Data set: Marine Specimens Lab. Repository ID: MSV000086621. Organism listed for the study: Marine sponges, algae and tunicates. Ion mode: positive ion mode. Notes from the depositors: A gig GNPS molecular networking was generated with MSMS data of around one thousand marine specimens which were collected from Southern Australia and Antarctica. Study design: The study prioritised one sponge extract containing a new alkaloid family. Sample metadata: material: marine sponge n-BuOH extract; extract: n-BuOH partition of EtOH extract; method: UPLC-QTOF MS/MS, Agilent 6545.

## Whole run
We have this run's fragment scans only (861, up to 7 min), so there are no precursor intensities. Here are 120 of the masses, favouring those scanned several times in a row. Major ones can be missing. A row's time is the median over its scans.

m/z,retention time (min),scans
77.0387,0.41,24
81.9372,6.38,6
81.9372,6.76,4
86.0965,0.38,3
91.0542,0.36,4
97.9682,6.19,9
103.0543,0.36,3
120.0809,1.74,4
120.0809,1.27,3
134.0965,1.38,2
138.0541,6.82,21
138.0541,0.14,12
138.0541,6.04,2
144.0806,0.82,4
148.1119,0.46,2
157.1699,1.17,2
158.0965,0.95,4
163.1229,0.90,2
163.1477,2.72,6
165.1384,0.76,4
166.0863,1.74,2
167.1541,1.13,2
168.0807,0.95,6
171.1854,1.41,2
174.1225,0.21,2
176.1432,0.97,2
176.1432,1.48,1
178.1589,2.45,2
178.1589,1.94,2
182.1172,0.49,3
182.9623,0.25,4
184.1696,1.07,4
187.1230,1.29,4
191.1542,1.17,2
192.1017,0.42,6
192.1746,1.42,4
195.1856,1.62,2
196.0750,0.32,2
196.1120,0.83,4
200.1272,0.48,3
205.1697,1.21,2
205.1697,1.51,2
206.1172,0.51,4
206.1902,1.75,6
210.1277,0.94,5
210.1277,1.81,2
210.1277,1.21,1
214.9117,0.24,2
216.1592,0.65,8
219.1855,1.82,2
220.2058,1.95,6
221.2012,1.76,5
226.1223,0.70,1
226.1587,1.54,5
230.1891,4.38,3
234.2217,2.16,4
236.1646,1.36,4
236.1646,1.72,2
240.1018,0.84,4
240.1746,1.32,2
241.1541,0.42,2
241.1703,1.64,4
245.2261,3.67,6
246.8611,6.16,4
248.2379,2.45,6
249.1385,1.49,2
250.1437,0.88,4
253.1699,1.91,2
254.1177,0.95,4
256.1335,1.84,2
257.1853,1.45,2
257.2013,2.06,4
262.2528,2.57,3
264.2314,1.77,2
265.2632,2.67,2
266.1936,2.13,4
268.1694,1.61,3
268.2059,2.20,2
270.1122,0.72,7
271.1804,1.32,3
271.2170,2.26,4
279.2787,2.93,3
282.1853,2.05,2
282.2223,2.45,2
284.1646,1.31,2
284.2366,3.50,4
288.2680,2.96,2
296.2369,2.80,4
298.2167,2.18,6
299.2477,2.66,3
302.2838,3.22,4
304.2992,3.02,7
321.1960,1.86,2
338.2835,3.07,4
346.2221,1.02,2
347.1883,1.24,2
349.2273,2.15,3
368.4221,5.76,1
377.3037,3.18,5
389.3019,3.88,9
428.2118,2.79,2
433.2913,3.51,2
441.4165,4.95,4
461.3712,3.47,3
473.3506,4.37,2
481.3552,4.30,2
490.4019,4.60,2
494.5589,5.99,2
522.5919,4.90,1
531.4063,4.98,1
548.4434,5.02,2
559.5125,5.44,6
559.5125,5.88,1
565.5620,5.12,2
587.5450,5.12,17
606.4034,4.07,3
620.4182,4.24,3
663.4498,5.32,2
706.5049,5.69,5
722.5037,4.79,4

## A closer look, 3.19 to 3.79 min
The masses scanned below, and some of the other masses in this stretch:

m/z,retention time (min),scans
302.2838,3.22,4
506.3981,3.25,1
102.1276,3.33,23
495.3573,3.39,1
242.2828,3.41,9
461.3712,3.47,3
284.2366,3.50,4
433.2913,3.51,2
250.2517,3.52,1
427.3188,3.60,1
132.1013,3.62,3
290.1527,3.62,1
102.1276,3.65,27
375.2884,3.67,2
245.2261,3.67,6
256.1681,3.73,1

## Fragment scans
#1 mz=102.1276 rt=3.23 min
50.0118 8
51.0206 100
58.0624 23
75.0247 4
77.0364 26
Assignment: Ion formula C6H16N+; adduct and structure open. This scan alone may not settle the call. Some main peaks are unassigned, so the spectrum may be mixed.

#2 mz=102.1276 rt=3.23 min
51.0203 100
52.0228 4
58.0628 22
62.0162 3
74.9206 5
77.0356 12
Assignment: Ion formula C6H16N+; adduct and structure open. This scan alone may not settle the call. Some main peaks are unassigned, so the spectrum may be mixed.

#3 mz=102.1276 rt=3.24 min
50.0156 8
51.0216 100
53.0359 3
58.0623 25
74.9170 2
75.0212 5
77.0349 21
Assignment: Ion formula C6H16N+; adduct and structure open. This scan alone may not settle the call.

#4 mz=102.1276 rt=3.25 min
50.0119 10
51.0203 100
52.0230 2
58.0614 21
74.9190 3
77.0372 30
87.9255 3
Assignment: Ion formula C6H16N+; adduct and structure open. This scan alone may not settle the call. Some main peaks are unassigned, so the spectrum may be mixed.

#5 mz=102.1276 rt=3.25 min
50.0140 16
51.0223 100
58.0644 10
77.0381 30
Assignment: C6H16N+; most likely C6H15N as [M+H]+. No structure assigned.

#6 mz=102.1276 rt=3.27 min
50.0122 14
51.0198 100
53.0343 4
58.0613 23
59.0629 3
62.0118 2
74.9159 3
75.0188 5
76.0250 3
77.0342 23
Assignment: Ion formula C6H16N+; adduct and structure open. This scan alone may not settle the call. Some main peaks are unassigned, so the spectrum may be mixed.

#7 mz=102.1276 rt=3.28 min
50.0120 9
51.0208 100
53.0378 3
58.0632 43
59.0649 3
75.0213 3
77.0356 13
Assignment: Ion formula C6H16N+; adduct and structure open. This scan alone may not settle the call. Some main peaks are unassigned, so the spectrum may be mixed.

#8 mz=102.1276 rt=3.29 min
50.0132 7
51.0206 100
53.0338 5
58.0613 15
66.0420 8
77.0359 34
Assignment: Ion formula C6H16N+; adduct and structure open. This scan alone may not settle the call. Some main peaks are unassigned, so the spectrum may be mixed.

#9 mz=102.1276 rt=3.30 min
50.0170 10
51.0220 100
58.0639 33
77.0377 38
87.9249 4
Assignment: C6H16N+; most likely C6H15N as [M+H]+. No structure assigned.

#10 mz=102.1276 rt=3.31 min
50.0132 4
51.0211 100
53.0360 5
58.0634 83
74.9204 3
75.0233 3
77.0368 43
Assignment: Ion formula C6H16N+; adduct and structure open. This scan alone may not settle the call. Some main peaks are unassigned, so the spectrum may be mixed.

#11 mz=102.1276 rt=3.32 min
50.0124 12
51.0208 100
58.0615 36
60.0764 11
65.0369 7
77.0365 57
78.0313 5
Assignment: Ion formula C6H16N+; adduct and structure open. This scan alone may not settle the call. Some main peaks are unassigned, so the spectrum may be mixed.

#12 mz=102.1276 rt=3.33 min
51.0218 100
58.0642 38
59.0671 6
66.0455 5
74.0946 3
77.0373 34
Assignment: C6H16N+; most likely C6H15N as [M+H]+. No structure assigned.

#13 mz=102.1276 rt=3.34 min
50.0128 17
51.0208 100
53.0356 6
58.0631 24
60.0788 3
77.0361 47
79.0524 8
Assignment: Ion formula C6H16N+; adduct and structure open. This scan alone may not settle the call. Some main peaks are unassigned, so the spectrum may be mixed.

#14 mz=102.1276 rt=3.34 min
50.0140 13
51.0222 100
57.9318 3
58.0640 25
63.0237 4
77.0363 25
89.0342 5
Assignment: C6H16N+; most likely C6H15N as [M+H]+. No structure assigned.

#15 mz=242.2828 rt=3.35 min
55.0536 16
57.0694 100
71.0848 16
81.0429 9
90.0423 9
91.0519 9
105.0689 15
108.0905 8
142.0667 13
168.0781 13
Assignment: Ion formula C16H36N+; adduct and structure open.
Fragment ions: 55.0536 C4H7+; 57.0694 C4H9+; 71.0848 C5H11+

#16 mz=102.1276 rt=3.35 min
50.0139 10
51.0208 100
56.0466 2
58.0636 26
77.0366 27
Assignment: Ion formula C6H16N+; adduct and structure open. This scan alone may not settle the call. Some main peaks are unassigned, so the spectrum may be mixed.

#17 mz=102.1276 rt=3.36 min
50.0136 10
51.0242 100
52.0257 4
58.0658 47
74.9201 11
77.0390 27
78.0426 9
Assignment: C6H16N+; most likely C6H15N as [M+H]+. No structure assigned.

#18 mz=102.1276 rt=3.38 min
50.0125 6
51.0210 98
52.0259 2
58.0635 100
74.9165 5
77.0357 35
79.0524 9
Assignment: Ion formula C6H16N+; adduct and structure open. This scan alone may not settle the call. Some main peaks are unassigned, so the spectrum may be mixed.

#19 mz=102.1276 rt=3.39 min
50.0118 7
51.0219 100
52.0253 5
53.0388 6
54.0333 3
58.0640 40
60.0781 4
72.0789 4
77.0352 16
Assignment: C6H16N+; most likely C6H15N as [M+H]+. No structure assigned.

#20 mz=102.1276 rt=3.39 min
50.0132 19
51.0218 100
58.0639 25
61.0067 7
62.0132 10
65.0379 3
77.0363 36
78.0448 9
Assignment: Ion formula C6H16N+; adduct and structure open. This scan alone may not settle the call.

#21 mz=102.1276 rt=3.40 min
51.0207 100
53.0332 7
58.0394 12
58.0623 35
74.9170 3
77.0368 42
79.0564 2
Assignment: Ion formula C6H16N+; adduct and structure open. This scan alone may not settle the call. Some main peaks are unassigned, so the spectrum may be mixed.

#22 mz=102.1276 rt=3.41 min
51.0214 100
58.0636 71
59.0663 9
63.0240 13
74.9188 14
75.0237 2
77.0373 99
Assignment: Ion formula C6H16N+; adduct and structure open. This scan alone may not settle the call. Some main peaks are unassigned, so the spectrum may be mixed.

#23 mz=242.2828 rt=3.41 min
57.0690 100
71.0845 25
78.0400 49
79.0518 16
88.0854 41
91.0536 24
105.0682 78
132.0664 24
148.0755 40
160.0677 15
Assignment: Ion formula C16H36N+; adduct and structure open. Some main peaks are unassigned, so the spectrum may be mixed.

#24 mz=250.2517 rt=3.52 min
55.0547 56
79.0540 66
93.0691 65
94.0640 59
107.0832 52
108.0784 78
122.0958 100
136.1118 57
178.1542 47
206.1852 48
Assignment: By mass alone: 136.1118 C9H14N+, 55.0547 C4H7+.

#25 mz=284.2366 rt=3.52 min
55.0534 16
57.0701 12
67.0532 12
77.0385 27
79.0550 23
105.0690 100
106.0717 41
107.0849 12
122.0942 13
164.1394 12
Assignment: Ion formula probably C20H30N+.
Fragment ions: 55.0534 C4H7+; 57.0701 C4H9+; 67.0532 C5H7+; 77.0385 C6H5+; 79.0550 C6H7+; 105.0690 C8H9+; 107.0849 C8H11+

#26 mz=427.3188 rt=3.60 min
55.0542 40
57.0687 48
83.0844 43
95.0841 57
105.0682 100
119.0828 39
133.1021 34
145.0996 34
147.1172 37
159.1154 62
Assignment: Ion formula probably C28H43O3+. Another ion of the same compound would help confirm this.
Fragment ions: 55.0542 C4H7+; 57.0687 C4H9+; 83.0844 C6H11+; 95.0841 C7H11+; 133.1021 C10H13+; 145.0996 C11H13+; 147.1172 C11H15+; 159.1154 C12H15+

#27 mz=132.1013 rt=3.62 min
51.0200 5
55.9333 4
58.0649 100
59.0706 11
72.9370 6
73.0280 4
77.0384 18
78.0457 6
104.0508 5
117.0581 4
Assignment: Ion formula C6H14NO2+; adduct and structure open.
Fragment ions: 58.0649 C3H8N+

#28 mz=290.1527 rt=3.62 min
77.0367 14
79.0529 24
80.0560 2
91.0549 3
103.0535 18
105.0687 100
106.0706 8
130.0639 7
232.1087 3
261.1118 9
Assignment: Ranked ion formulas (unconfirmed): C12H24N3O3S+, score 0.12.

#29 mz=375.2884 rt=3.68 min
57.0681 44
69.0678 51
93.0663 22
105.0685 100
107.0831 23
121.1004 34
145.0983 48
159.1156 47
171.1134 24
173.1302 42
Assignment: Ion formula C24H39O3+; adduct and structure open. Some main peaks are unassigned, so the spectrum may be mixed.

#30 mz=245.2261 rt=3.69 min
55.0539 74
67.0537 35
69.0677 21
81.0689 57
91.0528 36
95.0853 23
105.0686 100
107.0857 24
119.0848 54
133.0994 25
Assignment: Ion formula C18H29+; adduct and structure open.
Fragment ions: 55.0539 C4H7+; 67.0537 C5H7+; 81.0689 C6H9+; 91.0528 C7H7+; 95.0853 C7H11+; 105.0686 C8H9+; 107.0857 C8H11+; 119.0848 C9H11+

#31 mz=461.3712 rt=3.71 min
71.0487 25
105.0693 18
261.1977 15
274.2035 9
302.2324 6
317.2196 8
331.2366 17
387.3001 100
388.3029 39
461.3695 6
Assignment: Ranked ion formulas (unconfirmed): C28H49N2O3+, score 0.36.

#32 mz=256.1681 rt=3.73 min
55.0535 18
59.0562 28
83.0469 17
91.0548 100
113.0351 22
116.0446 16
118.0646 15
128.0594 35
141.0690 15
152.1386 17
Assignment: Ion formula probably C17H22NO+. Some main peaks are unassigned, so the spectrum may be mixed.

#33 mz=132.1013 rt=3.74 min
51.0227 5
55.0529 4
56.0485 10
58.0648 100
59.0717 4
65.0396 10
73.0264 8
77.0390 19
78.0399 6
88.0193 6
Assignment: Ion formula C6H14NO2+; adduct and structure open.
Fragment ions: 51.0227 C4H3+; 56.0485 C3H6N+; 58.0648 C3H8N+; 65.0396 C5H5+
Possible structures (probability): Beta-alanine betaine, C[N+](C)(C)CCC(=O)[O-] as [M]+, p=26%; Alanine betaine, CC(C(=O)[O-])[N+](C)(C)C as [M+H]+, p=6%; (3-hydroxy-2-oxopropyl)-trimethylazanium, C[N+](C)(C)CC(=O)CO as [M]+, p=6%; (2-methoxy-2-oxoethyl)-trimethylazanium, COC(=O)C[N+](C)(C)C as [M]+, p=4%; not listed, p=58%

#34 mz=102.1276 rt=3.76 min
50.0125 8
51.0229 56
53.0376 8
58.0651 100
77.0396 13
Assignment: C6H16N+; most likely C6H15N as [M+H]+. No structure assigned. Likely class: Organonitrogen compounds.
Fragment ions: 58.0651 C3H8N+

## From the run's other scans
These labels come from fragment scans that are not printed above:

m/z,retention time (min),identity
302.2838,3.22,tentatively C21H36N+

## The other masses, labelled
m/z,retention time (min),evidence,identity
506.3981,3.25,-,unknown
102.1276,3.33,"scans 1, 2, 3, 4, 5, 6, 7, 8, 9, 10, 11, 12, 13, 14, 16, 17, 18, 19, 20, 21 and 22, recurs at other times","probably C6H15N [M+H]+ (perhaps background, or a peak's tail)"
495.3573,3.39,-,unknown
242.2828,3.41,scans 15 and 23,C16H36N+
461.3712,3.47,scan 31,unknown
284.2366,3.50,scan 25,tentatively C20H30N+
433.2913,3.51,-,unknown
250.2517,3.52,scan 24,unknown
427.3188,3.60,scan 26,tentatively C28H43O3+
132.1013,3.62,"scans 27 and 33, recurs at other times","C6H14NO2+ (perhaps background, or a peak's tail)"
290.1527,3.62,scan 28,unknown
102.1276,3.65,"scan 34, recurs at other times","probably C6H15N [M+H]+ (perhaps background, or a peak's tail)"
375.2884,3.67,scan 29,probably C24H39O3+ (the spectrum may be mixed)
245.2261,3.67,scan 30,C18H29+
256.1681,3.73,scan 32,tentatively C17H22NO+ (the spectrum may be mixed)